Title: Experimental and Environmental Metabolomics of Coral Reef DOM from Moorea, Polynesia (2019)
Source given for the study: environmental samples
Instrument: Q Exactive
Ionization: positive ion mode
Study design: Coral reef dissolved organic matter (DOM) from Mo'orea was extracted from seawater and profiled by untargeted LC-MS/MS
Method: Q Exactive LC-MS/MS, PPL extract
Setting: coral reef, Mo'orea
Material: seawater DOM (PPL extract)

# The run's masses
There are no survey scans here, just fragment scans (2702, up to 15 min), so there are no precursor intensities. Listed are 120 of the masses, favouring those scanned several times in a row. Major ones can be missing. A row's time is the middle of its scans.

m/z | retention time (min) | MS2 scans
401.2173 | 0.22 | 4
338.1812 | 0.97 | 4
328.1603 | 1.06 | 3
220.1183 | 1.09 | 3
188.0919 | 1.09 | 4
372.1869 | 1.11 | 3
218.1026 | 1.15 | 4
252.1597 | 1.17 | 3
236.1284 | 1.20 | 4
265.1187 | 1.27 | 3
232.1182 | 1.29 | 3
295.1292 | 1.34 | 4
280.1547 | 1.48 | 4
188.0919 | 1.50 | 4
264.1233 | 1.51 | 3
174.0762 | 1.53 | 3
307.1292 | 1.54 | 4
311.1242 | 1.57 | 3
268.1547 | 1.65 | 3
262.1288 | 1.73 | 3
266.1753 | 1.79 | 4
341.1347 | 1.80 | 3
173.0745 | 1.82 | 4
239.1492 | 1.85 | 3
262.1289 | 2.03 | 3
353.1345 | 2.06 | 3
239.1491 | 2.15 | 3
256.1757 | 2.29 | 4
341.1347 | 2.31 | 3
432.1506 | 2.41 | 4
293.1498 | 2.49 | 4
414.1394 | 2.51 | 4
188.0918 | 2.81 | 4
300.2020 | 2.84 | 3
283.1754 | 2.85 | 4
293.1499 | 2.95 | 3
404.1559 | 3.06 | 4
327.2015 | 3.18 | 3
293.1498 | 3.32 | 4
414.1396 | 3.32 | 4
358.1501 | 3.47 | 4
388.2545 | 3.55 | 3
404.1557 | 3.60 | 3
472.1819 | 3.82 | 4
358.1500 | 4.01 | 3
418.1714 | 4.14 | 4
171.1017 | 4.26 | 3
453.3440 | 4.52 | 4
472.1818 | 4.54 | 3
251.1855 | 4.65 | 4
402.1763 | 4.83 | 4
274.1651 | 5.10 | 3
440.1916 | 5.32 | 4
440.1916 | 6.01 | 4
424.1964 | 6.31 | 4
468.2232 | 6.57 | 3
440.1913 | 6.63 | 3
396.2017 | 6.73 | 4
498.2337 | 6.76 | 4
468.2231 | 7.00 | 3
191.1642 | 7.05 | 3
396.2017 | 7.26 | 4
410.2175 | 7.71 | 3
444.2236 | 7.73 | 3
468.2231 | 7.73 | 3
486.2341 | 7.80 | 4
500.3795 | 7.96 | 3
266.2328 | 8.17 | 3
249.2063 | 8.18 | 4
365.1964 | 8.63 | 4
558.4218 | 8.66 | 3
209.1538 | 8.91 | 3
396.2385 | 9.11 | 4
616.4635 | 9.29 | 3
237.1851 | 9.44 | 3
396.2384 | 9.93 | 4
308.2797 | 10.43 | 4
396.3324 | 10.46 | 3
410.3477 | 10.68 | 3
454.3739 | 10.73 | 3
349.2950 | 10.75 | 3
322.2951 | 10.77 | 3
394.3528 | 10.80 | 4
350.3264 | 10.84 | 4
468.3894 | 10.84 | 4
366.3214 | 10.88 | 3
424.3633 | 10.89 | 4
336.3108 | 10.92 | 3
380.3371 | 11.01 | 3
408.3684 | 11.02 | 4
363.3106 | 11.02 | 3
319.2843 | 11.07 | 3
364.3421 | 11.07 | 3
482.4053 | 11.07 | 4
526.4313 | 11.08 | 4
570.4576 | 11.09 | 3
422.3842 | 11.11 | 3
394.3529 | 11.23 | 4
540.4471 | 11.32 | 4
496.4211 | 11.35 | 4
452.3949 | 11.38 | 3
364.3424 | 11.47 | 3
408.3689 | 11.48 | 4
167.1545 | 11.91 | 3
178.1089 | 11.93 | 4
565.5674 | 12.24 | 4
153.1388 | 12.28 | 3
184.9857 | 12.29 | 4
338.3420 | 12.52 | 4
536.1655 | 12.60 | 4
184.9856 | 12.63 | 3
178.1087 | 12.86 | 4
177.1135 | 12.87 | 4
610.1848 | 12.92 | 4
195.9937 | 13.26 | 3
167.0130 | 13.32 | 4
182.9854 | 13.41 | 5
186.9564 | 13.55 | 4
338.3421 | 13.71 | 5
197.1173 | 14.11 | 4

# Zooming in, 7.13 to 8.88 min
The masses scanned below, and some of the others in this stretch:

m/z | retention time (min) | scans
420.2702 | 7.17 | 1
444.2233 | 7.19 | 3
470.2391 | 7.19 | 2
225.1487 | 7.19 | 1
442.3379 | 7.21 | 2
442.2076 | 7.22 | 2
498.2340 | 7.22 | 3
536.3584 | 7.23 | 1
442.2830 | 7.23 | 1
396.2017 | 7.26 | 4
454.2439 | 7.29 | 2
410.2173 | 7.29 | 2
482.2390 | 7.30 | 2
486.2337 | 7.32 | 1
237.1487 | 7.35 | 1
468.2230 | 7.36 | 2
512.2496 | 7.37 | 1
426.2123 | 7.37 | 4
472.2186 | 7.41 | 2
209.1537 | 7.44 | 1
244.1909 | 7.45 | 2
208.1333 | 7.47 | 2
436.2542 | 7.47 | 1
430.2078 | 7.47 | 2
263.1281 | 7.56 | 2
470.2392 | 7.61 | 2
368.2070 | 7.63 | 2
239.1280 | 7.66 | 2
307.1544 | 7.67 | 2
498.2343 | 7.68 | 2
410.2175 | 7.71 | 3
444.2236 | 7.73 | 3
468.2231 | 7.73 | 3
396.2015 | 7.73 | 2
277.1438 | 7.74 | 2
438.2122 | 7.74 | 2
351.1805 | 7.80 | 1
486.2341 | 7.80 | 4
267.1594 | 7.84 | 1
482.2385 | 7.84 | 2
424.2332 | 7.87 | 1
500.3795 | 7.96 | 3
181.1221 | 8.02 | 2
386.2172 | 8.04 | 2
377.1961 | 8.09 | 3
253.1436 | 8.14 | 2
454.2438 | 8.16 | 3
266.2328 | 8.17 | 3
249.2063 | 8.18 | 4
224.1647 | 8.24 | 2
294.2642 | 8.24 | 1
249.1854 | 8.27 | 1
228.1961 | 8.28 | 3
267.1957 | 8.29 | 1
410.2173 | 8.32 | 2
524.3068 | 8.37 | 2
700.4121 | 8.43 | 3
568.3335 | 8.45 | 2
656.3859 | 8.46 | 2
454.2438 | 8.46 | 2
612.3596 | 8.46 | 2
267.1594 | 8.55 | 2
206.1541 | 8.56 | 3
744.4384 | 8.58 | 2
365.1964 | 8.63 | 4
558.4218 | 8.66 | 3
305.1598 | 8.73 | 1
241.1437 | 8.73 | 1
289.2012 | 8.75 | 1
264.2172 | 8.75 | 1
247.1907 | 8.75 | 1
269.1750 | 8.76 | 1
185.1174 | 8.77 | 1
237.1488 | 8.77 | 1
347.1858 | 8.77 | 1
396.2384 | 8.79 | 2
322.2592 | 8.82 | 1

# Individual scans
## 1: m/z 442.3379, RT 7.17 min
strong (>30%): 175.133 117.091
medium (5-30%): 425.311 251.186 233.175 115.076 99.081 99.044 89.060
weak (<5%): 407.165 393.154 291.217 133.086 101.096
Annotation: [M+NH4]+ of C21H44O8, probably PPG (7), CC(O)COC(C)COC(C)COC(C)COC(C)COC(C)COC(C)CO. Estimated probability 0.74. Class: Organooxygen compounds.
Peak assignments: m/z 89.060 C4H9O2+ | m/z 99.044 C5H7O2+ | m/z 99.081 C6H11O+ | m/z 115.076 C6H11O2+ | m/z 117.091 C6H13O2+ | m/z 175.133 C9H19O3+ | m/z 233.175 C12H25O4+ | m/z 251.186 C12H27O5+ (C9H21NO3 lost) | m/z 425.311 C21H45O8+ (NH3 lost)
Possible structures for C21H44O8 [M+NH4]+ (probability): 74% PPG (7), CC(O)COC(C)COC(C)COC(C)COC(C)COC(C)COC(C)CO | 4% CC(O)COCC(C)OCC(C)OCC(C)OCC(C)OCC(C)OCC(C)O | 22% none of these

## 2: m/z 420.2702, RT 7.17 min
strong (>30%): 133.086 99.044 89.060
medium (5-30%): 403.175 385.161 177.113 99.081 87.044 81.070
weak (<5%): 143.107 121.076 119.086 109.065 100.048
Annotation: Low-mass fragments fit 133.086 C6H13O3+, 99.081 C6H11O+, 99.044 C5H7O2+, 89.060 C4H9O2+, 87.044 C4H7O2+, 81.070 C6H9+.

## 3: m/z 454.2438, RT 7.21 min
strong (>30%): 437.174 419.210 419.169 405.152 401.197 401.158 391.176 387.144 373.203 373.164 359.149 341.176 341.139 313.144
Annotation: Likely formula C23H32O8 ([M+NH4]+, ion C23H36NO8+).

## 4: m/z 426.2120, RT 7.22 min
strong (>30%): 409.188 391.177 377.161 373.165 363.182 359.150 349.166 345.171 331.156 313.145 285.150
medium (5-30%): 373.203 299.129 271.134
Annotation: Likely formula C21H28O8 ([M+NH4]+, ion C21H32NO8+).

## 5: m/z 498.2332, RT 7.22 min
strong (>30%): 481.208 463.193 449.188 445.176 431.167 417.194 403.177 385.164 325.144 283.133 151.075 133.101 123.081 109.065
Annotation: Likely formula C24H32O10 ([M+NH4]+, ion C24H36NO10+). Estimated probability 0.97.
Peak assignments: m/z 109.065 C7H9O+ | m/z 123.081 C8H11O+ | m/z 133.101 C10H13+ | m/z 151.075 C9H11O2+ | m/z 385.164 C22H25O6+ | m/z 481.208 C24H33O10+ (NH3 lost)

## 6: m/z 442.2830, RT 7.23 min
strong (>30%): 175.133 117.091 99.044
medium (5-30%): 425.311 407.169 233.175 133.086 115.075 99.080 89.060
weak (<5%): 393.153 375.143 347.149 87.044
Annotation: Low-mass fragments fit 133.086 C6H13O3+, 117.091 C6H13O2+, 115.075 C6H11O2+, 99.080 C6H11O+, 99.044 C5H7O2+, 89.060 C4H9O2+.

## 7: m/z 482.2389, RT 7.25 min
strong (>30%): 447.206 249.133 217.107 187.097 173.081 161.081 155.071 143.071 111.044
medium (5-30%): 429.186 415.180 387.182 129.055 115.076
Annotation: Likely formula C24H32O9 ([M+NH4]+, ion C24H36NO9+). Estimated probability 0.87.
Peak assignments: m/z 111.044 C6H7O2+ | m/z 115.076 C6H11O2+ | m/z 129.055 C6H9O3+ | m/z 143.071 C7H11O3+ | m/z 155.071 C8H11O3+ | m/z 161.081 C7H13O4+ | m/z 173.081 C8H13O4+ | m/z 187.097 C9H15O4+ | m/z 217.107 C10H17O5+ | m/z 249.133 C11H21O6+

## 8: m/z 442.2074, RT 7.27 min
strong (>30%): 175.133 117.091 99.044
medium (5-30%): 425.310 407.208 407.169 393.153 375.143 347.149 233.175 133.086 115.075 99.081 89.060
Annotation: Ion formula probably C21H32NO9+. Estimated probability 0.77.
Peak assignments: m/z 89.060 C4H9O2+ | m/z 99.044 C5H7O2+ | m/z 99.081 C6H11O+ | m/z 115.075 C6H11O2+ | m/z 117.091 C6H13O2+ | m/z 133.086 C6H13O3+ | m/z 175.133 C9H19O3+ | m/z 233.175 C12H25O4+ | m/z 347.149 C19H23O6+

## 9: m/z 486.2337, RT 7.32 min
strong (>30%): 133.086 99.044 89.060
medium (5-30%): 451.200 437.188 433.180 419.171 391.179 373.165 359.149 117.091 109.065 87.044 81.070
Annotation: Likely formula C23H32O10 ([M+NH4]+, ion C23H36NO10+). Estimated probability 0.86.
Peak assignments: m/z 81.070 C6H9+ | m/z 87.044 C4H7O2+ | m/z 89.060 C4H9O2+ | m/z 99.044 C5H7O2+ | m/z 109.065 C7H9O+ | m/z 117.091 C6H13O2+ | m/z 133.086 C6H13O3+ | m/z 359.149 C20H23O6+ | m/z 373.165 C21H25O6+ | m/z 419.171 C22H27O8+

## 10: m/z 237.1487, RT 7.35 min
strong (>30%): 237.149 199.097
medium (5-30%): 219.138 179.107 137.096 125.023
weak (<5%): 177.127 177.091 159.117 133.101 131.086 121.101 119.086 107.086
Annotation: Likely formula C14H20O3 ([M+H]+, ion C14H21O3+).

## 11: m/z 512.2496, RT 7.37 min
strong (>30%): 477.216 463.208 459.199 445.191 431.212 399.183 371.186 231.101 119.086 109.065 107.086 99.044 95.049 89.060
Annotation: Ion formula probably C25H38NO10+. This scan alone may not settle the call. Estimated probability 0.76.
Peak assignments: m/z 89.060 C4H9O2+ | m/z 95.049 C6H7O+ | m/z 99.044 C5H7O2+ | m/z 107.086 C8H11+ | m/z 109.065 C7H9O+ | m/z 119.086 C9H11+ | m/z 231.101 C14H15O3+ | m/z 371.186 C22H27O5+

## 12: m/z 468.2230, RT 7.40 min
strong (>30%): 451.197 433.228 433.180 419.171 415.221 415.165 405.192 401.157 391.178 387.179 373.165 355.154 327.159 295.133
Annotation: Composition C23H34NO9+; not identified further. Estimated probability 1.00. Class: Prenol lipids.
Peak assignments: m/z 327.159 C20H23O4+ | m/z 355.154 C21H23O5+ | m/z 373.165 C21H25O6+ | m/z 405.192 C22H29O7+ (CH5NO2 lost) | m/z 415.221 C20H33NO8+• | m/z 419.171 C22H27O8+ | m/z 451.197 C23H31O9+ (NH3 lost)

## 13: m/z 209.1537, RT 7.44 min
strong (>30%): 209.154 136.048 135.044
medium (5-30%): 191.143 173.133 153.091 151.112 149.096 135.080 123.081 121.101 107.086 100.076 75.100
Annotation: Likely formula C13H20O2 ([M+H]+, ion C13H21O2+).

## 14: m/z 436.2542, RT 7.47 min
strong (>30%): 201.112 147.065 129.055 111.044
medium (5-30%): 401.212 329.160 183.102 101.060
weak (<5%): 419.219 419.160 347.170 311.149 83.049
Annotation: [M+NH4]+ of C20H34O9; best candidate, uncertain: (AA-BD)2 linear, O=C(O)CCCCC(=O)OCCCCOC(=O)CCCCC(=O)OCCCCO. Estimated probability 0.63. Class: Hydroxy acids and derivatives.
Peak assignments: m/z 83.049 C5H7O+ | m/z 101.060 C5H9O2+ | m/z 111.044 C6H7O2+ | m/z 129.055 C6H9O3+ | m/z 147.065 C6H11O4+ | m/z 183.102 C10H15O3+ | m/z 201.112 C10H17O4+
Possible structures for C20H34O9 [M+NH4]+ (probability): 63% (AA-BD)2 linear, O=C(O)CCCCC(=O)OCCCCOC(=O)CCCCC(=O)OCCCCO | 37% none of these

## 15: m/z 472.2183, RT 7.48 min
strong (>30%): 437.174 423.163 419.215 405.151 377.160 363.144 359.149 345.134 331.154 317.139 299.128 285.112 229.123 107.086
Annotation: Composition C22H34NO10+; not identified further. Estimated probability 0.99.
Peak assignments: m/z 107.086 C8H11+ | m/z 229.123 C15H17O2+ | m/z 331.154 C19H23O5+ | m/z 345.134 C19H21O6+ | m/z 359.149 C20H23O6+ | m/z 363.144 C19H23O7+ | m/z 377.160 C20H25O7+ | m/z 419.215 C19H33NO9+•

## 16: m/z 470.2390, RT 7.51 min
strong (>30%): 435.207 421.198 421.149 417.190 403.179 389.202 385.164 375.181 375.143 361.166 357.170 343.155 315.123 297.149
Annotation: Composition C23H36NO9+; not identified further.

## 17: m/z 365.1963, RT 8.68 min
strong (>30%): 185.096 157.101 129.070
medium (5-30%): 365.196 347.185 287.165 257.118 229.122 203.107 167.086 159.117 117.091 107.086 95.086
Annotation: Likely formula C20H28O6 ([M+H]+, ion C20H29O6+). Estimated probability 0.94.
Peak assignments: m/z 95.086 C7H11+ | m/z 107.086 C8H11+ | m/z 117.091 C6H13O2+ | m/z 129.070 C10H9+ | m/z 157.101 C12H13+ | m/z 159.117 C12H15+ | m/z 167.086 C13H11+ | m/z 185.096 C13H13O+ (C7H16O5 lost) | m/z 203.107 C13H15O2+ (C7H14O4 lost) | m/z 229.122 C15H17O2+ (C5H12O4 lost) | m/z 287.165 C18H23O3+ (C2H6O3 lost) | m/z 347.185 C20H27O5+ (H2O lost) | m/z 365.196 precursor

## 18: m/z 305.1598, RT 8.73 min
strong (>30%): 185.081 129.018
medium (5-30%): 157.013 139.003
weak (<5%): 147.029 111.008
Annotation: [M+H]+ of C14H24O7; a weak lead is 1,3-Dibutyl citrate, CCCCOC(=O)CC(O)(CC(=O)OCCCC)C(=O)O or something close to it. Estimated probability 0.51. Class: Carboxylic acids and derivatives.
Peak assignments: m/z 129.018 C5H5O4+ (C9H20O3 lost) | m/z 157.013 C6H5O5+ | m/z 185.081 C9H13O4+ (C5H12O3 lost)

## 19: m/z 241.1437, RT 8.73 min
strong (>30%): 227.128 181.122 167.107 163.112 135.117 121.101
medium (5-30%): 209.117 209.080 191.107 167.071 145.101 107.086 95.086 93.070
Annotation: Likely formula C13H20O4 ([M+H]+, ion C13H21O4+). Estimated probability 0.91.
Peak assignments: m/z 93.070 C7H9+ (C6H12O4 lost) | m/z 95.086 C7H11+ (C6H10O4 lost) | m/z 107.086 C8H11+ (C5H10O4 lost) | m/z 121.101 C9H13+ (C4H8O4 lost) | m/z 135.117 C10H15+ (C3H6O4 lost) | m/z 145.101 C11H13+ | m/z 163.112 C11H15O+ (C2H6O3 lost) | m/z 167.071 C9H11O3+ (C4H10O lost) | m/z 167.107 C10H15O2+ (C3H6O2 lost) | m/z 181.122 C11H17O2+ (C2H4O2 lost) | m/z 191.107 C12H15O2+ | m/z 209.117 C12H17O3+ (CH4O lost) | m/z 227.128 C12H19O4+ (CH2 lost)

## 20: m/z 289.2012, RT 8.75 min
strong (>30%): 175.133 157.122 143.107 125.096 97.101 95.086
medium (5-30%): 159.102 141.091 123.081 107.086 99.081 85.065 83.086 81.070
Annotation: Likely formula C15H28O5 ([M+H]+, ion C15H29O5+). Estimated probability 0.94.
Peak assignments: m/z 81.070 C6H9+ | m/z 83.086 C6H11+ | m/z 85.065 C5H9O+ | m/z 95.086 C7H11+ (C8H18O5 lost) | m/z 97.101 C7H13+ (C8H16O5 lost) | m/z 99.081 C6H11O+ (C9H18O4 lost) | m/z 107.086 C8H11+ | m/z 123.081 C8H11O+ | m/z 125.096 C8H13O+ (C7H16O4 lost) | m/z 141.091 C8H13O2+ (C7H16O3 lost) | m/z 143.107 C8H15O2+ (C7H14O3 lost) | m/z 157.122 C9H17O2+ (C6H12O3 lost) | m/z 159.102 C8H15O3+ (C7H14O2 lost) | m/z 175.133 C9H19O3+ (C6H10O2 lost)

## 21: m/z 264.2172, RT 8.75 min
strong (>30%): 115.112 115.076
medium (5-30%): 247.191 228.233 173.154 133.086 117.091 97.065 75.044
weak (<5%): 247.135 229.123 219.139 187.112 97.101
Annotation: Likely formula C13H26O4 ([M+NH4]+, ion C13H30NO4+). Estimated probability 0.96.
Peak assignments: m/z 75.044 C3H7O2+ (C10H23NO2 lost) | m/z 97.065 C6H9O+ | m/z 97.101 C7H13+ | m/z 115.076 C6H11O2+ | m/z 115.112 C7H15O+ (C6H15NO3 lost) | m/z 117.091 C6H13O2+ (C7H17NO2 lost) | m/z 133.086 C6H13O3+ (C7H17NO lost) | m/z 173.154 C10H21O2+ (C3H9NO2 lost) | m/z 247.191 C13H27O4+ (NH3 lost)

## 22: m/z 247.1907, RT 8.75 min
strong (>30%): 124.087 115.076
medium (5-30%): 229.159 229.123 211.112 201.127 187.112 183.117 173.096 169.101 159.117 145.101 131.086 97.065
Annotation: Comes out with scan 21, and the two masses fit one molecule, C13H26O4, as [M+NH4]+ there and [M+H]+ here. The ion is then C13H27O4+.

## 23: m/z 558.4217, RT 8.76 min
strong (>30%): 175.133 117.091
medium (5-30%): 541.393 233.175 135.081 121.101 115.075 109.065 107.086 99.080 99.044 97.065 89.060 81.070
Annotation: [M+NH4]+ of C27H56O10, probably PPG (9), CC(O)COC(C)COC(C)COC(C)COC(C)COC(C)COC(C)COC(C)COC(C)CO. Estimated probability 0.80.
Peak assignments: m/z 81.070 C6H9+ | m/z 89.060 C4H9O2+ | m/z 97.065 C6H9O+ | m/z 99.044 C5H7O2+ | m/z 99.080 C6H11O+ | m/z 107.086 C8H11+ | m/z 109.065 C7H9O+ | m/z 115.075 C6H11O2+ | m/z 117.091 C6H13O2+ | m/z 121.101 C9H13+ | m/z 135.081 C9H11O+ | m/z 175.133 C9H19O3+ | m/z 233.175 C12H25O4+
Possible structures for C27H56O10 [M+NH4]+ (probability): 80% PPG (9), CC(O)COC(C)COC(C)COC(C)COC(C)COC(C)COC(C)COC(C)COC(C)CO | 20% none of these

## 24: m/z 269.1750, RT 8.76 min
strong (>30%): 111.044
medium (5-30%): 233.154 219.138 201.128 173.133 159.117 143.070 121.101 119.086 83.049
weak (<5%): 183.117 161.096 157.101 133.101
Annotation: Likely formula C15H24O4 ([M+H]+, ion C15H25O4+). Estimated probability 0.75.
Peak assignments: m/z 83.049 C5H7O+ (C10H18O3 lost) | m/z 111.044 C6H7O2+ (C9H18O2 lost) | m/z 119.086 C9H11+ (C6H14O4 lost) | m/z 121.101 C9H13+ (C6H12O4 lost) | m/z 133.101 C10H13+ (C5H12O4 lost) | m/z 143.070 C7H11O3+ (C8H14O lost) | m/z 157.101 C12H13+ | m/z 159.117 C12H15+ | m/z 173.133 C13H17+ | m/z 183.117 C14H15+ | m/z 201.128 C14H17O+ | m/z 219.138 C14H19O2+ | m/z 233.154 C15H21O2+ (2 H2O lost)

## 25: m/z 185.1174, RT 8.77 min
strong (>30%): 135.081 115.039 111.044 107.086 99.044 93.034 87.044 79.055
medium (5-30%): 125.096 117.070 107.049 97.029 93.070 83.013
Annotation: Composition C10H17O3+; not identified further. Estimated probability 0.99.
Peak assignments: m/z 79.055 C6H7+ (C4H10O3 lost) | m/z 83.013 C4H3O2+ (C6H14O lost) | m/z 87.044 C4H7O2+ (C6H10O lost) | m/z 93.034 C6H5O+ | m/z 93.070 C7H9+ (C3H8O3 lost) | m/z 97.029 C5H5O2+ (C5H12O lost) | m/z 99.044 C5H7O2+ (C5H10O lost) | m/z 107.049 C7H7O+ | m/z 107.086 C8H11+ (C2H6O3 lost) | m/z 111.044 C6H7O2+ (C4H10O lost) | m/z 115.039 C5H7O3+ (C5H10 lost) | m/z 117.070 C9H9+ | m/z 125.096 C8H13O+ (C2H4O2 lost) | m/z 135.081 C9H11O+

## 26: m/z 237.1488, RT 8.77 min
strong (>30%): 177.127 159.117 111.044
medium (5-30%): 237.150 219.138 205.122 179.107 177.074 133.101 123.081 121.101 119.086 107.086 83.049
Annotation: Likely formula C14H20O3 ([M+H]+, ion C14H21O3+). Estimated probability 0.87.
Peak assignments: m/z 83.049 C5H7O+ (C9H14O2 lost) | m/z 107.086 C8H11+ (C6H10O3 lost) | m/z 111.044 C6H7O2+ (C8H14O lost) | m/z 119.086 C9H11+ (C5H10O3 lost) | m/z 121.101 C9H13+ (C5H8O3 lost) | m/z 123.081 C8H11O+ (C6H10O2 lost) | m/z 133.101 C10H13+ (C4H8O3 lost) | m/z 159.117 C12H15+ (C2H6O3 lost) | m/z 177.127 C12H17O+ (C2H4O2 lost) | m/z 179.107 C11H15O2+ (C3H6O lost) | m/z 205.122 C13H17O2+ (CH4O lost) | m/z 219.138 C14H19O2+ (H2O lost) | m/z 237.150 precursor

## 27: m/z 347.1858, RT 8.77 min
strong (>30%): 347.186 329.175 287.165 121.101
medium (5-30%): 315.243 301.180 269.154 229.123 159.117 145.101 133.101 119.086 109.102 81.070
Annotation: Composition C20H27O5+; not identified further. Estimated probability 1.00.
Peak assignments: m/z 81.070 C6H9+ | m/z 109.102 C8H13+ | m/z 119.086 C9H11+ | m/z 121.101 C9H13+ | m/z 133.101 C10H13+ | m/z 145.101 C11H13+ | m/z 159.117 C12H15+ (C8H12O5 lost) | m/z 229.123 C15H17O2+ (C5H10O3 lost) | m/z 269.154 C18H21O2+ (C2H6O3 lost) | m/z 287.165 C18H23O3+ (C2H4O2 lost) | m/z 301.180 C19H25O3+ (CH2O2 lost) | m/z 329.175 C20H25O4+ (H2O lost) | m/z 347.186 precursor

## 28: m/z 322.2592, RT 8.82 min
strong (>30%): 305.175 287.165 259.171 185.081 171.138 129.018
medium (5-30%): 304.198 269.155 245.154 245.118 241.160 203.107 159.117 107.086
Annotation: Composition C16H36NO5+; not identified further. Some main peaks are unassigned, so the spectrum may be mixed.

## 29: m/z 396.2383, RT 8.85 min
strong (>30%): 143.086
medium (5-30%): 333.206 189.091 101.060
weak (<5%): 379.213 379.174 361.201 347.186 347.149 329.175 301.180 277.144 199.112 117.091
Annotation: Likely formula C21H30O6 ([M+NH4]+, ion C21H34NO6+). Estimated probability 0.93.
Peak assignments: m/z 101.060 C5H9O2+ | m/z 143.086 C11H11+ | m/z 189.091 C12H13O2+ | m/z 333.206 C20H29O4+ (CH5NO2 lost)

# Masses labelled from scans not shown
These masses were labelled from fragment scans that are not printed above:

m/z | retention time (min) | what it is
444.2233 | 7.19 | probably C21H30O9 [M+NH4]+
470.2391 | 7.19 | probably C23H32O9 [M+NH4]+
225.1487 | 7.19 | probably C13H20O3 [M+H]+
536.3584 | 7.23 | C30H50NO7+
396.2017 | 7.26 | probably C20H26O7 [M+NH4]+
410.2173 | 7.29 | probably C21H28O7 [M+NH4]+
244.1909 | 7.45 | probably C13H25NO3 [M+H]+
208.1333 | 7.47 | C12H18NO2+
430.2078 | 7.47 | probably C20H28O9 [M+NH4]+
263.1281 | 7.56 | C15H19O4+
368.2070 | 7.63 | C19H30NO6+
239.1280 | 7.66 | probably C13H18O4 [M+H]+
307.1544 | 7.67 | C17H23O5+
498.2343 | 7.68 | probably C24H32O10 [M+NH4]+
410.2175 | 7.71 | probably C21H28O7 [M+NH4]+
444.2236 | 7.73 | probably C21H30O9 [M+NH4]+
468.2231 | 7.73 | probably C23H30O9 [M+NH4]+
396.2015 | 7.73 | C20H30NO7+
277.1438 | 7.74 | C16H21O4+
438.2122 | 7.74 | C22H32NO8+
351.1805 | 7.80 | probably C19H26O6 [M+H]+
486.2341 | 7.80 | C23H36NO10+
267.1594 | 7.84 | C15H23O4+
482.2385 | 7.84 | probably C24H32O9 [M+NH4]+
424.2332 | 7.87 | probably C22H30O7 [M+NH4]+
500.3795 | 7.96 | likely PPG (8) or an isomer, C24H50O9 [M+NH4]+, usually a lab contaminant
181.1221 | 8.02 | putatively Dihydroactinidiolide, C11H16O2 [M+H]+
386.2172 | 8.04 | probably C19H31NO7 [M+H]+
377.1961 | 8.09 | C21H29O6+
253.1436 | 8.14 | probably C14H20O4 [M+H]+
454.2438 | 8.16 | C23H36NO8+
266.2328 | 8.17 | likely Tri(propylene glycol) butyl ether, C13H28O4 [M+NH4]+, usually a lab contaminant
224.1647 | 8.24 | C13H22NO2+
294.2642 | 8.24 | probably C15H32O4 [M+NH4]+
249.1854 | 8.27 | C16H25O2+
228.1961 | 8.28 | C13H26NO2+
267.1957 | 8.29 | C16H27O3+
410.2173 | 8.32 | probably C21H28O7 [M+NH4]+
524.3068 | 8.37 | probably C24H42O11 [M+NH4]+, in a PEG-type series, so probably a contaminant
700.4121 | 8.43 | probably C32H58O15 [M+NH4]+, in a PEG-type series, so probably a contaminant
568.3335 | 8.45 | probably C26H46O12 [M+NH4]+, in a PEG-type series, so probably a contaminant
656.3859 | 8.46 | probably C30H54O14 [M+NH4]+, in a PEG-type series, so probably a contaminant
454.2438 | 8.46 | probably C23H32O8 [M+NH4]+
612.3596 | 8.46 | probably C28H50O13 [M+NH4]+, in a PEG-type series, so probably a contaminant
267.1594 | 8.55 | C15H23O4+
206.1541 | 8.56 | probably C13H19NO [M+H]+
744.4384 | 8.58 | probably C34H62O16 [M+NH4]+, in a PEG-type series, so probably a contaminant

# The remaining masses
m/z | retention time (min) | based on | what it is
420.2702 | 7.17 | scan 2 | unlabelled
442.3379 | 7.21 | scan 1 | likely PPG (7), C21H44O8 [M+NH4]+, usually a lab contaminant
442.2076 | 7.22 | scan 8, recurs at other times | tentatively C21H32NO9+ (perhaps background, or a peak's tail)
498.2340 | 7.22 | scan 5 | probably C24H32O10 [M+NH4]+
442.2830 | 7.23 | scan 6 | unlabelled
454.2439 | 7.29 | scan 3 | probably C23H32O8 [M+NH4]+
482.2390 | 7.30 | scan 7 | probably C24H32O9 [M+NH4]+
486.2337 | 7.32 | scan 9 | probably C23H32O10 [M+NH4]+
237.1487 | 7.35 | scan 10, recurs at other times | probably C14H20O3 [M+H]+ (perhaps background, or a peak's tail)
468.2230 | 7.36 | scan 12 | C23H34NO9+
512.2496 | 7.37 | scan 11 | tentatively C25H38NO10+
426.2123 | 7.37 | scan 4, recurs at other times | probably C21H28O8 [M+NH4]+ (perhaps background, or a peak's tail)
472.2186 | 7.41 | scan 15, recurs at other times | C22H34NO10+ (perhaps background, or a peak's tail)
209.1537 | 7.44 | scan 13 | probably C13H20O2 [M+H]+
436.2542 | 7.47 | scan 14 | tentatively (AA-BD)2 linear, C20H34O9 [M+NH4]+, usually a lab contaminant
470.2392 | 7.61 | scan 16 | probably C23H36NO9+
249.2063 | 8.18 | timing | probably [M+H]+ of the molecule that gives 266.2328 (likely Tri(propylene glycol) butyl ether), usually a lab contaminant
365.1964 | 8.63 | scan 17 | probably C20H28O6 [M+H]+
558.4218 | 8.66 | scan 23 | likely PPG (9), C27H56O10 [M+NH4]+, usually a lab contaminant
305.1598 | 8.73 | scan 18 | tentatively 1,3-Dibutyl citrate or an isomer, C14H24O7 [M+H]+, usually a lab contaminant
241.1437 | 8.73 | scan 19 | probably C13H20O4 [M+H]+
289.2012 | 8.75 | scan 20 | probably C15H28O5 [M+H]+
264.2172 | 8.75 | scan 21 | probably C13H26O4 [M+NH4]+
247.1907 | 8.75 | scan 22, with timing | probably [M+H]+ of the molecule that gives 264.2172 (C13H26O4)
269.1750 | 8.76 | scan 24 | probably C15H24O4 [M+H]+
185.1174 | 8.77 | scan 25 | C10H17O3+
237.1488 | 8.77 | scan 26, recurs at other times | probably C14H20O3 [M+H]+ (perhaps background, or a peak's tail)
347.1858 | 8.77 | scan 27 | C20H27O5+
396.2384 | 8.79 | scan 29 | probably C21H30O6 [M+NH4]+
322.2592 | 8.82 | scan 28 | probably C16H36NO5+ (the spectrum may be mixed)

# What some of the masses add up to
- At 8.17 min, 2 masses probably come from one molecule, likely Tri(propylene glycol) butyl ether (C13H28O4), usually a lab contaminant: 266.2328 [M+NH4]+ and 249.2063 [M+H]+.
- At 8.75 min, 2 masses probably come from one molecule, C13H26O4: 264.2172 [M+NH4]+ and 247.1907 [M+H]+.